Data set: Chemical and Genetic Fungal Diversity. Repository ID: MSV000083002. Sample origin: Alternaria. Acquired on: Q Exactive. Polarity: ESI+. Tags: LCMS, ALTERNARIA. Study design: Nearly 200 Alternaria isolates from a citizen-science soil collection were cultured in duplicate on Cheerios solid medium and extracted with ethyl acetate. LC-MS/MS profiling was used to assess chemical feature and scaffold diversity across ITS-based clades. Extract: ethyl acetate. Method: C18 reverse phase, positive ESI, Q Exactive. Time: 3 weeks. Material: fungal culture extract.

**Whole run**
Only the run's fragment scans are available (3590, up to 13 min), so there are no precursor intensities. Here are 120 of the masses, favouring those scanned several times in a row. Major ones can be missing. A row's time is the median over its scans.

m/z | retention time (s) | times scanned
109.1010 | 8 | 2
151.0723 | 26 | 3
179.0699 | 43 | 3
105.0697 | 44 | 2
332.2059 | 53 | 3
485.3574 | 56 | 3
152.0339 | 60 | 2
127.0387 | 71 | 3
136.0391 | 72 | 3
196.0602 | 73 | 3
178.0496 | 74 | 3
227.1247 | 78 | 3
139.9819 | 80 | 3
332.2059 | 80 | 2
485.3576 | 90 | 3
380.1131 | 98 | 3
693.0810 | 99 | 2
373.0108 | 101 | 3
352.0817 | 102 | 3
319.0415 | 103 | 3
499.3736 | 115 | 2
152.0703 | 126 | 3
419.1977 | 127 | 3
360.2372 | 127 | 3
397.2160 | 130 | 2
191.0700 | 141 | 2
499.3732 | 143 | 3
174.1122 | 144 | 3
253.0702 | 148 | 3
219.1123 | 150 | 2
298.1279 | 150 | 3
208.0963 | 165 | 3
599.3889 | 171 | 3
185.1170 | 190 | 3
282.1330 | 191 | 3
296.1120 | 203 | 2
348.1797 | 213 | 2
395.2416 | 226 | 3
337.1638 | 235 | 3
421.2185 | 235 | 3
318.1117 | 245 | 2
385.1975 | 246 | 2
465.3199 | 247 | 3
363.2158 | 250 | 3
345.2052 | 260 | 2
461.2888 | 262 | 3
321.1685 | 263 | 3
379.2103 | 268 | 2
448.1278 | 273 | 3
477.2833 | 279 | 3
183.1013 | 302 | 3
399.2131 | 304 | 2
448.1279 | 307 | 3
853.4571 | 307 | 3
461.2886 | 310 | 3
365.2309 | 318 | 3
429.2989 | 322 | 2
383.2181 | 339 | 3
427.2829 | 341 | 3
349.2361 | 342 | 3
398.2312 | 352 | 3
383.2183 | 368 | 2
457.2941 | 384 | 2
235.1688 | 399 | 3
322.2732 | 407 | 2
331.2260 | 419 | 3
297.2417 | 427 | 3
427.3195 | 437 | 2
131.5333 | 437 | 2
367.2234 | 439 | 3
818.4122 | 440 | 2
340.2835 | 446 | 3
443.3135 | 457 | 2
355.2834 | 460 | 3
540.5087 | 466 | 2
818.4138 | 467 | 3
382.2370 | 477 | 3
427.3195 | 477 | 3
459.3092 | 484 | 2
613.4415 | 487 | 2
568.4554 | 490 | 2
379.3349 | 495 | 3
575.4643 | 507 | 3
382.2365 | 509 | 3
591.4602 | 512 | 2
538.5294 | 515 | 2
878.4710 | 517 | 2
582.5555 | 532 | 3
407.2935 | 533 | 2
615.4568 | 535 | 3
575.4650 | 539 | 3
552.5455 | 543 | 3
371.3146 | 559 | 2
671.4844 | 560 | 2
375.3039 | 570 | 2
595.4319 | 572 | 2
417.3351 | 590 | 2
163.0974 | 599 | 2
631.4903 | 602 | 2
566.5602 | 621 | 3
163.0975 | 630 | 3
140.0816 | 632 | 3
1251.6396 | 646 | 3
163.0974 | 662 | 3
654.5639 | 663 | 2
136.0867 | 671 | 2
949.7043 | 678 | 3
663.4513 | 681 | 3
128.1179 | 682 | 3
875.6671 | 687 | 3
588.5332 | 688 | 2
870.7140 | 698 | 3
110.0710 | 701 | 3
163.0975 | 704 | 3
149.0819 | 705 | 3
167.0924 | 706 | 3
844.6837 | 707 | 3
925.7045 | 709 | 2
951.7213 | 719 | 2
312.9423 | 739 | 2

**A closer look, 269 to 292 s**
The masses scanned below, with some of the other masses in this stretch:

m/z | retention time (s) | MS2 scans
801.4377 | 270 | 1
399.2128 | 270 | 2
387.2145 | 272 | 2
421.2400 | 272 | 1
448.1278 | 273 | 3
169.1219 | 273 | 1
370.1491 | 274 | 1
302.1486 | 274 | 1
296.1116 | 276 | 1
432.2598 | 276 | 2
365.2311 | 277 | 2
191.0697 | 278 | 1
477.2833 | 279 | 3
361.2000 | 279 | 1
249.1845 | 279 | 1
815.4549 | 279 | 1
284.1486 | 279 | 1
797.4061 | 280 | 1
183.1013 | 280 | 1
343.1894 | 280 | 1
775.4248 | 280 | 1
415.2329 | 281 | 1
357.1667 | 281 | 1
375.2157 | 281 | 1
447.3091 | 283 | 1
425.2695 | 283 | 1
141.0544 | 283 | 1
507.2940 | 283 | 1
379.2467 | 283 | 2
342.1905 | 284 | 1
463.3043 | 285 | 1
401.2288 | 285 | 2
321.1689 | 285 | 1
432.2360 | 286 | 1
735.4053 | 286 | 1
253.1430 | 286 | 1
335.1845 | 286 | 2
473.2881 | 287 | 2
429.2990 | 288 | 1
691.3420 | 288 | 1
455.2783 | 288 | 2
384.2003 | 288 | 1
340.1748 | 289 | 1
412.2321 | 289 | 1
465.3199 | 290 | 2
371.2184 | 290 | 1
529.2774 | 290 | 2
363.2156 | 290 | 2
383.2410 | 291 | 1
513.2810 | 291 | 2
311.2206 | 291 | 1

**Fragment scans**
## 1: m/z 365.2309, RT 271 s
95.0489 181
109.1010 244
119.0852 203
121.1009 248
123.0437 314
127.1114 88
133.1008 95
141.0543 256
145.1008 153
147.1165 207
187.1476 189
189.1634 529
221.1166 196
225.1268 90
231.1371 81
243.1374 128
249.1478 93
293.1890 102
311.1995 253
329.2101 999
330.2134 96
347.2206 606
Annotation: Composition C21H33O5+; not identified further. Estimated probability 1.00.
Annotated peaks: 95.0489 C6H7O+; 109.1010 C8H13+; 119.0852 C9H11+; 123.0437 C7H7O2+; 127.1114 C8H15O+; 133.1008 C10H13+; 141.0543 C7H9O3+; 145.1008 C11H13+; 147.1165 C11H15+; 187.1476 C14H19+; 189.1634 C14H21+; 221.1166 C13H17O3+; 231.1371 C15H19O2+; 249.1478 C15H21O3+; 293.1890 C21H25O+; 311.1995 C21H27O2+ (3 H2O lost); 329.2101 C21H29O3+ (2 H2O lost); 347.2206 C21H31O4+ (H2O lost)

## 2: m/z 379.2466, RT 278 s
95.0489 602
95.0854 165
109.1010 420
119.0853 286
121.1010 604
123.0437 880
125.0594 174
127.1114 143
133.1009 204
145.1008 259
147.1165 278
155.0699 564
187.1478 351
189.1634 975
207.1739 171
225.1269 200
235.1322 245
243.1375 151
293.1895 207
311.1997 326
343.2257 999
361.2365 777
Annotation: Composition C22H35O5+; not identified further. Estimated probability 1.00. Likely class: Prenol lipids.
Annotated peaks: 95.0489 C6H7O+; 95.0854 C7H11+; 109.1010 C8H13+; 119.0853 C9H11+; 123.0437 C7H7O2+; 125.0594 C7H9O2+; 127.1114 C8H15O+; 133.1009 C10H13+; 145.1008 C11H13+; 147.1165 C11H15+; 155.0699 C8H11O3+; 187.1478 C14H19+; 189.1634 C14H21+; 207.1739 C14H23O+; 235.1322 C14H19O3+; 293.1895 C21H25O+; 311.1997 C21H27O2+; 343.2257 C22H31O3+ (2 H2O lost); 361.2365 C22H33O4+ (H2O lost)

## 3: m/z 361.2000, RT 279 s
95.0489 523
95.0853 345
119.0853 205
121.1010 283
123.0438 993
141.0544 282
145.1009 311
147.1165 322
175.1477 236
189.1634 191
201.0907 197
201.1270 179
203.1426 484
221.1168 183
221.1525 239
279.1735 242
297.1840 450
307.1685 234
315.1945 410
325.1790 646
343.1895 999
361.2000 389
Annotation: Composition C21H29O5+; not identified further. Estimated probability 1.00. Likely class: Prenol lipids.
Annotated peaks: 95.0489 C6H7O+; 95.0853 C7H11+; 119.0853 C9H11+; 123.0438 C7H7O2+; 141.0544 C7H9O3+; 145.1009 C11H13+; 147.1165 C11H15+; 175.1477 C13H19+; 189.1634 C14H21+; 201.0907 C13H13O2+; 201.1270 C14H17O+; 203.1426 C14H19O+; 221.1168 C13H17O3+; 221.1525 C14H21O2+; 279.1735 C20H23O+; 297.1840 C20H25O2+ (CH2O2 + H2O lost); 307.1685 C21H23O2+ (3 H2O lost); 315.1945 C20H27O3+ (CH2O2 lost); 325.1790 C21H25O3+ (2 H2O lost); 343.1895 C21H27O4+ (H2O lost); 361.2000 C21H29O5+ precursor

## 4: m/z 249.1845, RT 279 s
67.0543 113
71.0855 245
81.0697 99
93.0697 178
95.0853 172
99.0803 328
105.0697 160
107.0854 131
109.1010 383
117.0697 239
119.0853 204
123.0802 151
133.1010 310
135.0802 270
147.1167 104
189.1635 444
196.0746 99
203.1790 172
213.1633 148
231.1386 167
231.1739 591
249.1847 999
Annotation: Composition C16H25O2+; not identified further. Estimated probability 1.00.
Annotated peaks: 67.0543 C5H7+; 71.0855 C5H11+; 81.0697 C6H9+; 93.0697 C7H9+; 95.0853 C7H11+; 99.0803 C6H11O+; 105.0697 C8H9+; 107.0854 C8H11+; 109.1010 C8H13+; 117.0697 C9H9+; 119.0853 C9H11+; 123.0802 C8H11O+; 133.1010 C10H13+; 135.0802 C9H11O+; 147.1167 C11H15+; 189.1635 C14H21+ (C2H4O2 lost); 203.1790 C15H23+ (CH2O2 lost); 213.1633 C16H21+ (2 H2O lost); 231.1739 C16H23O+ (H2O lost); 249.1847 C16H25O2+ precursor

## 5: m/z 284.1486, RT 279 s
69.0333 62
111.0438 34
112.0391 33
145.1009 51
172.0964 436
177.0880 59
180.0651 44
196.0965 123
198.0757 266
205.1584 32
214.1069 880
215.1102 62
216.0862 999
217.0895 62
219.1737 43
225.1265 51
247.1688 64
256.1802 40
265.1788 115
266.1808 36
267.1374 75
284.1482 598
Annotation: Ion C14H22NO5+, likely [M+H]+ of C14H21NO5; structure open. Estimated probability 0.85.
Annotated peaks: 69.0333 C4H5O+; 145.1009 C11H13+; 172.0964 C8H14NO3+; 180.0651 C9H10NO3+; 196.0965 C10H14NO3+ (C4H8O2 lost); 198.0757 C9H12NO4+ (C5H10O lost); 214.1069 C10H16NO4+ (C4H6O lost); 216.0862 C9H14NO5+ (C5H8 lost); 284.1482 C14H22NO5+ precursor

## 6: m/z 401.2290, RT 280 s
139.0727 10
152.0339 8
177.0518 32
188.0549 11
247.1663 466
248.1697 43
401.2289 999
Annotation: Ion C22H34NaO5+, likely [M+Na]+ of C22H34O5; structure open. Estimated probability 1.00. Likely class: Prenol lipids.
Annotated peaks: 177.0518 C8H10NaO3+; 247.1663 C14H24NaO2+; 401.2289 C22H34NaO5+ precursor
Possible structures for C22H34O5 [M+Na]+ (probability): 0.09 Tricycloalternarene 7b, COC1CCC2=C(CC3C(C(C)CCC(O)C(C)(C)O)=CCC3(C)O2)C1=O; 0.07 Tricycloalternarene 7a, COC1CCC(=O)C2=C1OC1(C)CC=C(C(C)CCC(O)C(C)(C)O)C1C2; 0.84 not listed

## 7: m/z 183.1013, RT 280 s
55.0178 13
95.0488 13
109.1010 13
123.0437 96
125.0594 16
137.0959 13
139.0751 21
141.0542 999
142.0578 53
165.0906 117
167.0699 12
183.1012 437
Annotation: Ion C10H15O3+, likely [M+H]+ of C10H14O3; structure open. Estimated probability 0.97.
Annotated peaks: 123.0437 C7H7O2+ (C3H8O lost); 141.0542 C7H9O3+ (C3H6 lost); 165.0906 C10H13O2+ (H2O lost); 183.1012 C10H15O3+ precursor
Possible structures for C10H14O3 [M+H]+ (probability): 0.06 CC1CCC2=C(CC(O)CC2=O)O1 (in silico); 0.06 CC1CCC2=C(O1)C(O)CCC2=O (in silico); 0.03 CC(C)C1CC2=C(OCCO2)C1=O; 0.03 Phomopone A, CC1CCC2=C(CCC(O)C2=O)O1; 0.03 CC1CC(O)C2=C(CCCC2=O)O1 (in silico); 0.79 not listed

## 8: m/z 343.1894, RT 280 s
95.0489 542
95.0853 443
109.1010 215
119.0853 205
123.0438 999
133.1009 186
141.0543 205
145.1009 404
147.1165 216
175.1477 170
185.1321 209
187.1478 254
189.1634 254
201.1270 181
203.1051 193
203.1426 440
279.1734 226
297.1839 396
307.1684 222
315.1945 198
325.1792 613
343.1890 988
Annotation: Composition C21H27O4+; not identified further. Estimated probability 1.00. Likely class: Prenol lipids.
Annotated peaks: 95.0489 C6H7O+; 95.0853 C7H11+; 109.1010 C8H13+; 119.0853 C9H11+; 123.0438 C7H7O2+; 133.1009 C10H13+; 141.0543 C7H9O3+; 145.1009 C11H13+; 147.1165 C11H15+; 175.1477 C13H19+; 185.1321 C14H17+; 187.1478 C14H19+; 189.1634 C14H21+; 201.1270 C14H17O+; 203.1426 C14H19O+; 279.1734 C20H23O+ (CH2O2 + H2O lost); 297.1839 C20H25O2+ (CH2O2 lost); 307.1684 C21H23O2+ (2 H2O lost); 315.1945 C20H27O3+ (CO lost); 325.1792 C21H25O3+ (H2O lost); 343.1890 C21H27O4+ precursor

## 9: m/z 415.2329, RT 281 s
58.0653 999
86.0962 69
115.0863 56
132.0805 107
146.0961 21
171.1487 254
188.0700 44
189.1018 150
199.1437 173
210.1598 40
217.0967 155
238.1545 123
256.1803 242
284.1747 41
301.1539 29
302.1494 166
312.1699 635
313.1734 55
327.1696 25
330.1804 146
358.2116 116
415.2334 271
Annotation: Tentoxin, C22H30N4O4, [M+H]+, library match (level 2). SMILES CC(C)CC1NC(=O)C(C)N(C)C(=O)CNC(=O)C(=Cc2ccccc2)N(C)C1=O No standard was run, so an isomer is possible. Class: Organic acids and derivatives > Carboxylic acids and derivatives.
Annotated peaks: 58.0653 C3H8N+; 86.0962 C5H12N+; 115.0863 C5H11N2O+; 132.0805 C9H10N+; 146.0961 C10H12N+; 171.1487 C9H19N2O+; 188.0700 C11H10NO2+; 189.1018 C11H13N2O+; 199.1437 C10H19N2O2+; 210.1598 C11H20N3O+; 217.0967 C12H13N2O2+; 238.1545 C12H20N3O2+; 256.1803 C16H22N3+; 284.1747 C17H22N3O+; 301.1539 C17H21N2O3+; 302.1494 C16H20N3O3+; 312.1699 C18H22N3O2+; 327.1696 C19H23N2O3+ (C3H8N2O lost); 330.1804 C18H24N3O3+ (C4H7NO lost); 358.2116 C20H28N3O3+ (C2H3NO lost); 415.2334 C22H31N4O4+ precursor

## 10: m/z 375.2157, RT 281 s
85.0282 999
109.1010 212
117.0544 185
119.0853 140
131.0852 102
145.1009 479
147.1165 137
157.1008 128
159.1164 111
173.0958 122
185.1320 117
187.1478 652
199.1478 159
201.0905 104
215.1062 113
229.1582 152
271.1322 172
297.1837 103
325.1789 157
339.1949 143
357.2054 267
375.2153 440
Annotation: Composition C22H31O5+; not identified further. Estimated probability 1.00.
Annotated peaks: 85.0282 C4H5O2+; 109.1010 C8H13+; 117.0544 C5H9O3+; 119.0853 C9H11+; 131.0852 C10H11+; 145.1009 C11H13+; 147.1165 C11H15+; 157.1008 C12H13+; 159.1164 C12H15+; 173.0958 C12H13O+; 185.1320 C14H17+; 187.1478 C14H19+; 199.1478 C15H19+; 201.0905 C13H13O2+; 215.1062 C14H15O2+; 229.1582 C16H21O+; 271.1322 C17H19O3+; 297.1837 C20H25O2+ (C2H6O3 lost); 325.1789 C21H25O3+; 339.1949 C22H27O3+ (2 H2O lost); 357.2054 C22H29O4+ (H2O lost); 375.2153 C22H31O5+ precursor

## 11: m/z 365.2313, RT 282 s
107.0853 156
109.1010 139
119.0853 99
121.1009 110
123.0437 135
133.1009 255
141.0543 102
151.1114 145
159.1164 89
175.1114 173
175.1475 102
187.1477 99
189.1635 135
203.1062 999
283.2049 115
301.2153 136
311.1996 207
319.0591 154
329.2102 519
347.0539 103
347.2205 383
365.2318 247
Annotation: Ion C21H33O5+, likely [M+H]+ of C21H32O5; structure open. Estimated probability 0.82.
Annotated peaks: 107.0853 C8H11+; 109.1010 C8H13+; 119.0853 C9H11+; 123.0437 C7H7O2+; 133.1009 C10H13+; 141.0543 C7H9O3+; 151.1114 C10H15O+; 159.1164 C12H15+; 175.1114 C12H15O+; 175.1475 C13H19+; 187.1477 C14H19+; 189.1635 C14H21+; 203.1062 C13H15O2+; 283.2049 C20H27O+; 301.2153 C20H29O2+ (CH2O2 + H2O lost); 311.1996 C21H27O2+ (3 H2O lost); 329.2102 C21H29O3+ (2 H2O lost); 347.2205 C21H31O4+ (H2O lost); 365.2318 C21H33O5+ precursor

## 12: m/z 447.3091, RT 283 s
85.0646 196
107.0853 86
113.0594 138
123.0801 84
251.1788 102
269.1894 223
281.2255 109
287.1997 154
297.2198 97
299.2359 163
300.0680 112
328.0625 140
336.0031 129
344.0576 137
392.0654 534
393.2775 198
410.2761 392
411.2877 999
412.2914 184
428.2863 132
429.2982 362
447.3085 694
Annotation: Composition C27H43O5+; not identified further. Estimated probability 0.99. Likely class: Steroids and steroid derivatives.
Annotated peaks: 85.0646 C5H9O+; 107.0853 C8H11+; 113.0594 C6H9O2+; 123.0801 C8H11O+; 269.1894 C19H25O+; 281.2255 C21H29+; 287.1997 C19H27O2+; 297.2198 C21H29O+; 299.2359 C21H31O+; 393.2775 C27H37O2+ (3 H2O lost); 411.2877 C27H39O3+ (2 H2O lost); 429.2982 C27H41O4+ (H2O lost); 447.3085 C27H43O5+ precursor

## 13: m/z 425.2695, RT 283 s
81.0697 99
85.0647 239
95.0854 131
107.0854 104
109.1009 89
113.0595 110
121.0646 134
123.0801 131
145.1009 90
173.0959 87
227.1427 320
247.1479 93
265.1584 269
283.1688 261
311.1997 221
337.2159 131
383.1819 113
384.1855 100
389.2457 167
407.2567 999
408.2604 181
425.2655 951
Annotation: Composition C27H37O4+; not identified further. Estimated probability 0.93.
Annotated peaks: 81.0697 C6H9+; 85.0647 C5H9O+; 95.0854 C7H11+; 107.0854 C8H11+; 109.1009 C8H13+; 113.0595 C6H9O2+; 121.0646 C8H9O+; 123.0801 C8H11O+; 145.1009 C11H13+; 173.0959 C12H13O+; 227.1427 C16H19O+; 247.1479 C19H19+; 265.1584 C19H21O+; 283.1688 C19H23O2+; 311.1997 C21H27O2+; 337.2159 C23H29O2+ (C4H8O2 lost); 389.2457 C27H33O2+ (2 H2O lost); 407.2567 C27H35O3+ (H2O lost); 425.2655 C27H37O4+ precursor

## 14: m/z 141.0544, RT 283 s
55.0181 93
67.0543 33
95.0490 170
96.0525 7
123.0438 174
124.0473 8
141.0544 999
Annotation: Composition C7H9O3+; not identified further. Estimated probability 1.00.
Annotated peaks: 55.0181 C3H3O+ (C4H6O2 lost); 67.0543 C5H7+ (C2H2O3 lost); 95.0490 C6H7O+ (CH2O2 lost); 123.0438 C7H7O2+ (H2O lost); 141.0544 C7H9O3+ precursor

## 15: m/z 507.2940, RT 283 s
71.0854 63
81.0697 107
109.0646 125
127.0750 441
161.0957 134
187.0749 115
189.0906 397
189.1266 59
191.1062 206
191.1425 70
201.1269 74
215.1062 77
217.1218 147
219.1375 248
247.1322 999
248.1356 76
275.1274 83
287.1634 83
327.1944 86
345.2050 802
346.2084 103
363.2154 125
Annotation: Composition C28H43O8+; not identified further. Estimated probability 0.94.
Annotated peaks: 71.0854 C5H11+; 81.0697 C6H9+; 109.0646 C7H9O+; 127.0750 C7H11O2+; 161.0957 C11H13O+; 187.0749 C12H11O2+; 189.0906 C12H13O2+; 189.1266 C13H17O+; 191.1062 C12H15O2+; 191.1425 C13H19O+; 201.1269 C14H17O+; 215.1062 C14H15O2+; 217.1218 C14H17O2+; 219.1375 C14H19O2+; 247.1322 C15H19O3+; 275.1274 C16H19O4+; 287.1634 C18H23O3+; 327.1944 C21H27O3+; 345.2050 C21H29O4+; 363.2154 C21H31O5+

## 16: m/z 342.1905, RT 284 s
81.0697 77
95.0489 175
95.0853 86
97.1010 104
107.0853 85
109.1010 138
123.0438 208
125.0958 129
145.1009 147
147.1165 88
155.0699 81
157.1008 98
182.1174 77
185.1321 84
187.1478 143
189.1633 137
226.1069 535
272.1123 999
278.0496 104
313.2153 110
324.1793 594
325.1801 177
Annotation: Composition C17H28NO6+; not identified further. Estimated probability 0.94.
Annotated peaks: 81.0697 C6H9+; 95.0489 C6H7O+; 95.0853 C7H11+; 97.1010 C7H13+; 107.0853 C8H11+; 109.1010 C8H13+; 123.0438 C7H7O2+; 125.0958 C8H13O+; 145.1009 C11H13+; 147.1165 C11H15+; 155.0699 C8H11O3+; 157.1008 C12H13+; 182.1174 C10H16NO2+; 185.1321 C14H17+; 187.1478 C14H19+; 189.1633 C14H21+; 226.1069 C11H16NO4+; 272.1123 C12H18NO6+ (C5H10 lost); 324.1793 C17H26NO5+ (H2O lost)

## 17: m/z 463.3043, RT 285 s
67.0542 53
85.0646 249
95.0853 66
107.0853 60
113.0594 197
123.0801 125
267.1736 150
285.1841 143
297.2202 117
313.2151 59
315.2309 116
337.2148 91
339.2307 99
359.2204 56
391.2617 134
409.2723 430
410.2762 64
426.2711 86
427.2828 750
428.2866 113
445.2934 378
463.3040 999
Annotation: Ion C27H43O6+, likely [M+H]+ of C27H42O6; structure open. Estimated probability 0.92. Likely class: Steroids and steroid derivatives.
Annotated peaks: 67.0542 C5H7+; 85.0646 C5H9O+; 95.0853 C7H11+; 107.0853 C8H11+; 113.0594 C6H9O2+; 123.0801 C8H11O+; 285.1841 C19H25O2+; 297.2202 C21H29O+; 313.2151 C21H29O2+; 315.2309 C21H31O2+; 359.2204 C22H31O4+; 391.2617 C27H35O2+; 409.2723 C27H37O3+ (3 H2O lost); 427.2828 C27H39O4+ (2 H2O lost); 445.2934 C27H41O5+ (H2O lost); 463.3040 C27H43O6+ precursor

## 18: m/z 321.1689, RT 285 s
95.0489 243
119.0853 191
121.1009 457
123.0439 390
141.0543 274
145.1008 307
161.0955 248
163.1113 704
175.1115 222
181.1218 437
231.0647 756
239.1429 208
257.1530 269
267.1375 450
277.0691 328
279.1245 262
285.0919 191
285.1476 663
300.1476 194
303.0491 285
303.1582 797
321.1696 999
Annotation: Ion C18H25O5+, likely [M+H]+ of C18H24O5; structure open. Estimated probability 0.93.
Annotated peaks: 95.0489 C6H7O+; 119.0853 C9H11+; 123.0439 C7H7O2+; 141.0543 C7H9O3+; 145.1008 C11H13+; 161.0955 C11H13O+; 163.1113 C11H15O+; 175.1115 C12H15O+; 181.1218 C11H17O2+; 239.1429 C17H19O+; 257.1530 C17H21O2+ (CH2O2 + H2O lost); 267.1375 C18H19O2+ (3 H2O lost); 285.1476 C18H21O3+ (2 H2O lost); 303.1582 C18H23O4+ (H2O lost); 321.1696 C18H25O5+ precursor
Possible structures for C18H24O5 [M+H]+ (probability): 0.04 CC12CCC3C(CCC4(O)C(O)C(=O)C=CC34O)C1CCC2=O; 0.03 Tricycloalternarene L, CC(CCC(=O)O)C1=CCC2(C)OC3=C(CC12)C(=O)CCC3O; 0.03 Tricycloalternarene a, CC(CCC(=O)O)C1=CCC2(C)OC3=C(CC12)C(=O)C(O)CC3; 0.90 not listed

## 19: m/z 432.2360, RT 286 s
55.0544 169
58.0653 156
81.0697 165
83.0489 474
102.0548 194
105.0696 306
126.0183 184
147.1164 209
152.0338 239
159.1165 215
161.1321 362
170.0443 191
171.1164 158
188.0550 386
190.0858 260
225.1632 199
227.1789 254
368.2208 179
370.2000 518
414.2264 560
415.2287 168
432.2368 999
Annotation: Ion C24H34NO6+, likely [M+H]+ of C24H33NO6; structure open. Estimated probability 0.98.
Annotated peaks: 55.0544 C4H7+; 58.0653 C3H8N+; 81.0697 C6H9+; 83.0489 C5H7O+; 102.0548 C4H8NO2+; 105.0696 C8H9+; 126.0183 C5H4NO3+; 147.1164 C11H15+; 152.0338 C7H6NO3+; 159.1165 C12H15+; 161.1321 C12H17+; 170.0443 C7H8NO4+; 171.1164 C13H15+; 188.0550 C7H10NO5+; 190.0858 C11H12NO2+; 225.1632 C17H21+; 227.1789 C17H23+; 368.2208 C23H30NO3+ (CH2O2 + H2O lost); 370.2000 C22H28NO4+ (C2H6O2 lost); 414.2264 C24H32NO5+ (H2O lost); 432.2368 C24H34NO6+ precursor

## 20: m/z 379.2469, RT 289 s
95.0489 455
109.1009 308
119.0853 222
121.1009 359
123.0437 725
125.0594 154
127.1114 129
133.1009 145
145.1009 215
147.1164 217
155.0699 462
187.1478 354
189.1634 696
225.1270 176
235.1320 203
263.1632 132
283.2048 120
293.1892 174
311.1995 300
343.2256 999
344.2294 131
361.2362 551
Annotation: Comes out with scan 6, and the two masses fit one molecule, C22H34O5, as [M+Na]+ there and [M+H]+ here. So this ion is probably C22H35O5+.
Annotated peaks: 95.0489 C6H7O+; 109.1009 C8H13+; 119.0853 C9H11+; 123.0437 C7H7O2+; 125.0594 C7H9O2+; 127.1114 C8H15O+; 133.1009 C10H13+; 145.1009 C11H13+; 147.1164 C11H15+; 155.0699 C8H11O3+; 187.1478 C14H19+; 189.1634 C14H21+; 235.1320 C14H19O3+; 263.1632 C16H23O3+; 283.2048 C20H27O+; 293.1892 C21H25O+; 311.1995 C21H27O2+; 343.2256 C22H31O3+ (2 H2O lost); 361.2362 C22H33O4+ (H2O lost)

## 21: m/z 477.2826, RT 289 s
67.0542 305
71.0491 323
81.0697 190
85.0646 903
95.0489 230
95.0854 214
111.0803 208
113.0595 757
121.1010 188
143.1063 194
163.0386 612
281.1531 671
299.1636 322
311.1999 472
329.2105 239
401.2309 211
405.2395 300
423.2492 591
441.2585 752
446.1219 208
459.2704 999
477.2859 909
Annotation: Composition C27H41O7+; not identified further. Estimated probability 0.97.
Annotated peaks: 67.0542 C5H7+; 71.0491 C4H7O+; 81.0697 C6H9+; 85.0646 C5H9O+; 95.0489 C6H7O+; 95.0854 C7H11+; 111.0803 C7H11O+; 113.0595 C6H9O2+; 143.1063 C8H15O2+; 163.0386 C9H7O3+; 299.1636 C19H23O3+; 311.1999 C21H27O2+; 329.2105 C21H29O3+; 401.2309 C24H33O5+ (C3H8O2 lost); 477.2859 C27H41O7+ precursor

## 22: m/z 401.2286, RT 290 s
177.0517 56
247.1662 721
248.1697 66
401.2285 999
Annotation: Ion C22H34NaO5+, likely [M+Na]+ of C22H34O5; structure open. Estimated probability 1.00. Likely class: Prenol lipids.
Annotated peaks: 177.0517 C8H10NaO3+; 247.1662 C14H24NaO2+; 401.2285 C22H34NaO5+ precursor
Possible structures for C22H34O5 [M+Na]+ (probability): 0.09 Tricycloalternarene 7b, COC1CCC2=C(CC3C(C(C)CCC(O)C(C)(C)O)=CCC3(C)O2)C1=O; 0.07 Tricycloalternarene 7a, COC1CCC(=O)C2=C1OC1(C)CC=C(C(C)CCC(O)C(C)(C)O)C1C2; 0.84 not listed

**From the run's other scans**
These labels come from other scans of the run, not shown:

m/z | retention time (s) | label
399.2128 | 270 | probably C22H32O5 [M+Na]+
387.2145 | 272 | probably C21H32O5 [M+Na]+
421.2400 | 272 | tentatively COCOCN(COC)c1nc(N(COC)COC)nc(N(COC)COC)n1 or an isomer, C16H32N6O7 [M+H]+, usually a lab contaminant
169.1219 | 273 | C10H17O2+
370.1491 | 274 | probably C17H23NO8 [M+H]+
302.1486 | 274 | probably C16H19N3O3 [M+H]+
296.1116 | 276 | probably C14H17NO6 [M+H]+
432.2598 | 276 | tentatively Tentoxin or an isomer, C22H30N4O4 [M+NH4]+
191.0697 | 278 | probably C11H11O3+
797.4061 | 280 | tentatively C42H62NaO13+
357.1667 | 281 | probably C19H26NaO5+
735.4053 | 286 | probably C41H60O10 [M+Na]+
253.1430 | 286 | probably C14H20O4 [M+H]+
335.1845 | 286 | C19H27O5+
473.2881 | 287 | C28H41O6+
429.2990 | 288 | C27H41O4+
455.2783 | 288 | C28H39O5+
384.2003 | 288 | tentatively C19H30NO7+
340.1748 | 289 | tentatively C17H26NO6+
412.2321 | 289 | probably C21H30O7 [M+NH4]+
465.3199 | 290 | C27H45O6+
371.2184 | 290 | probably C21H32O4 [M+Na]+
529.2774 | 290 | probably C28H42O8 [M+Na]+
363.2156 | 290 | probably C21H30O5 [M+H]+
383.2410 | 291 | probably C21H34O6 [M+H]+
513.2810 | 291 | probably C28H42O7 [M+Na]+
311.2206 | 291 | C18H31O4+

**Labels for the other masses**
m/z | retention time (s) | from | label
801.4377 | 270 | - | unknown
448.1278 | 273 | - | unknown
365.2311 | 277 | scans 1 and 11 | probably C21H32O5 [M+H]+
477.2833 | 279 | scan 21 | C27H41O7+
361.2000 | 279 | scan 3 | C21H29O5+
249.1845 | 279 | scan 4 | C16H25O2+
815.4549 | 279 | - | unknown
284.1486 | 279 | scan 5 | probably C14H21NO5 [M+H]+
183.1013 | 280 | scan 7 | probably C10H14O3 [M+H]+
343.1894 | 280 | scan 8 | C21H27O4+
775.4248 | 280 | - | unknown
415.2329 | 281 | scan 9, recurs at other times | putatively Tentoxin or an isomer, C22H30N4O4 [M+H]+ (perhaps background, or a peak's tail)
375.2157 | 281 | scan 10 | C22H31O5+
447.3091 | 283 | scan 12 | C27H43O5+
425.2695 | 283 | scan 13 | C27H37O4+
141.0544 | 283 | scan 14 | C7H9O3+
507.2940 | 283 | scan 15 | C28H43O8+
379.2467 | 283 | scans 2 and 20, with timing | probably [M+H]+ of the molecule that gives 401.2288 (C22H34O5)
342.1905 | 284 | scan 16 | C17H28NO6+
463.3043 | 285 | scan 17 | probably C27H42O6 [M+H]+
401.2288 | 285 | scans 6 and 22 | probably C22H34O5 [M+Na]+
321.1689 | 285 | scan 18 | probably C18H24O5 [M+H]+
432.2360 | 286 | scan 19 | probably C24H33NO6 [M+H]+
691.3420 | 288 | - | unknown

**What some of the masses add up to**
- At 285 s, 2 masses probably come from one molecule, C22H34O5: 401.2288 [M+Na]+ and 379.2467 [M+H]+.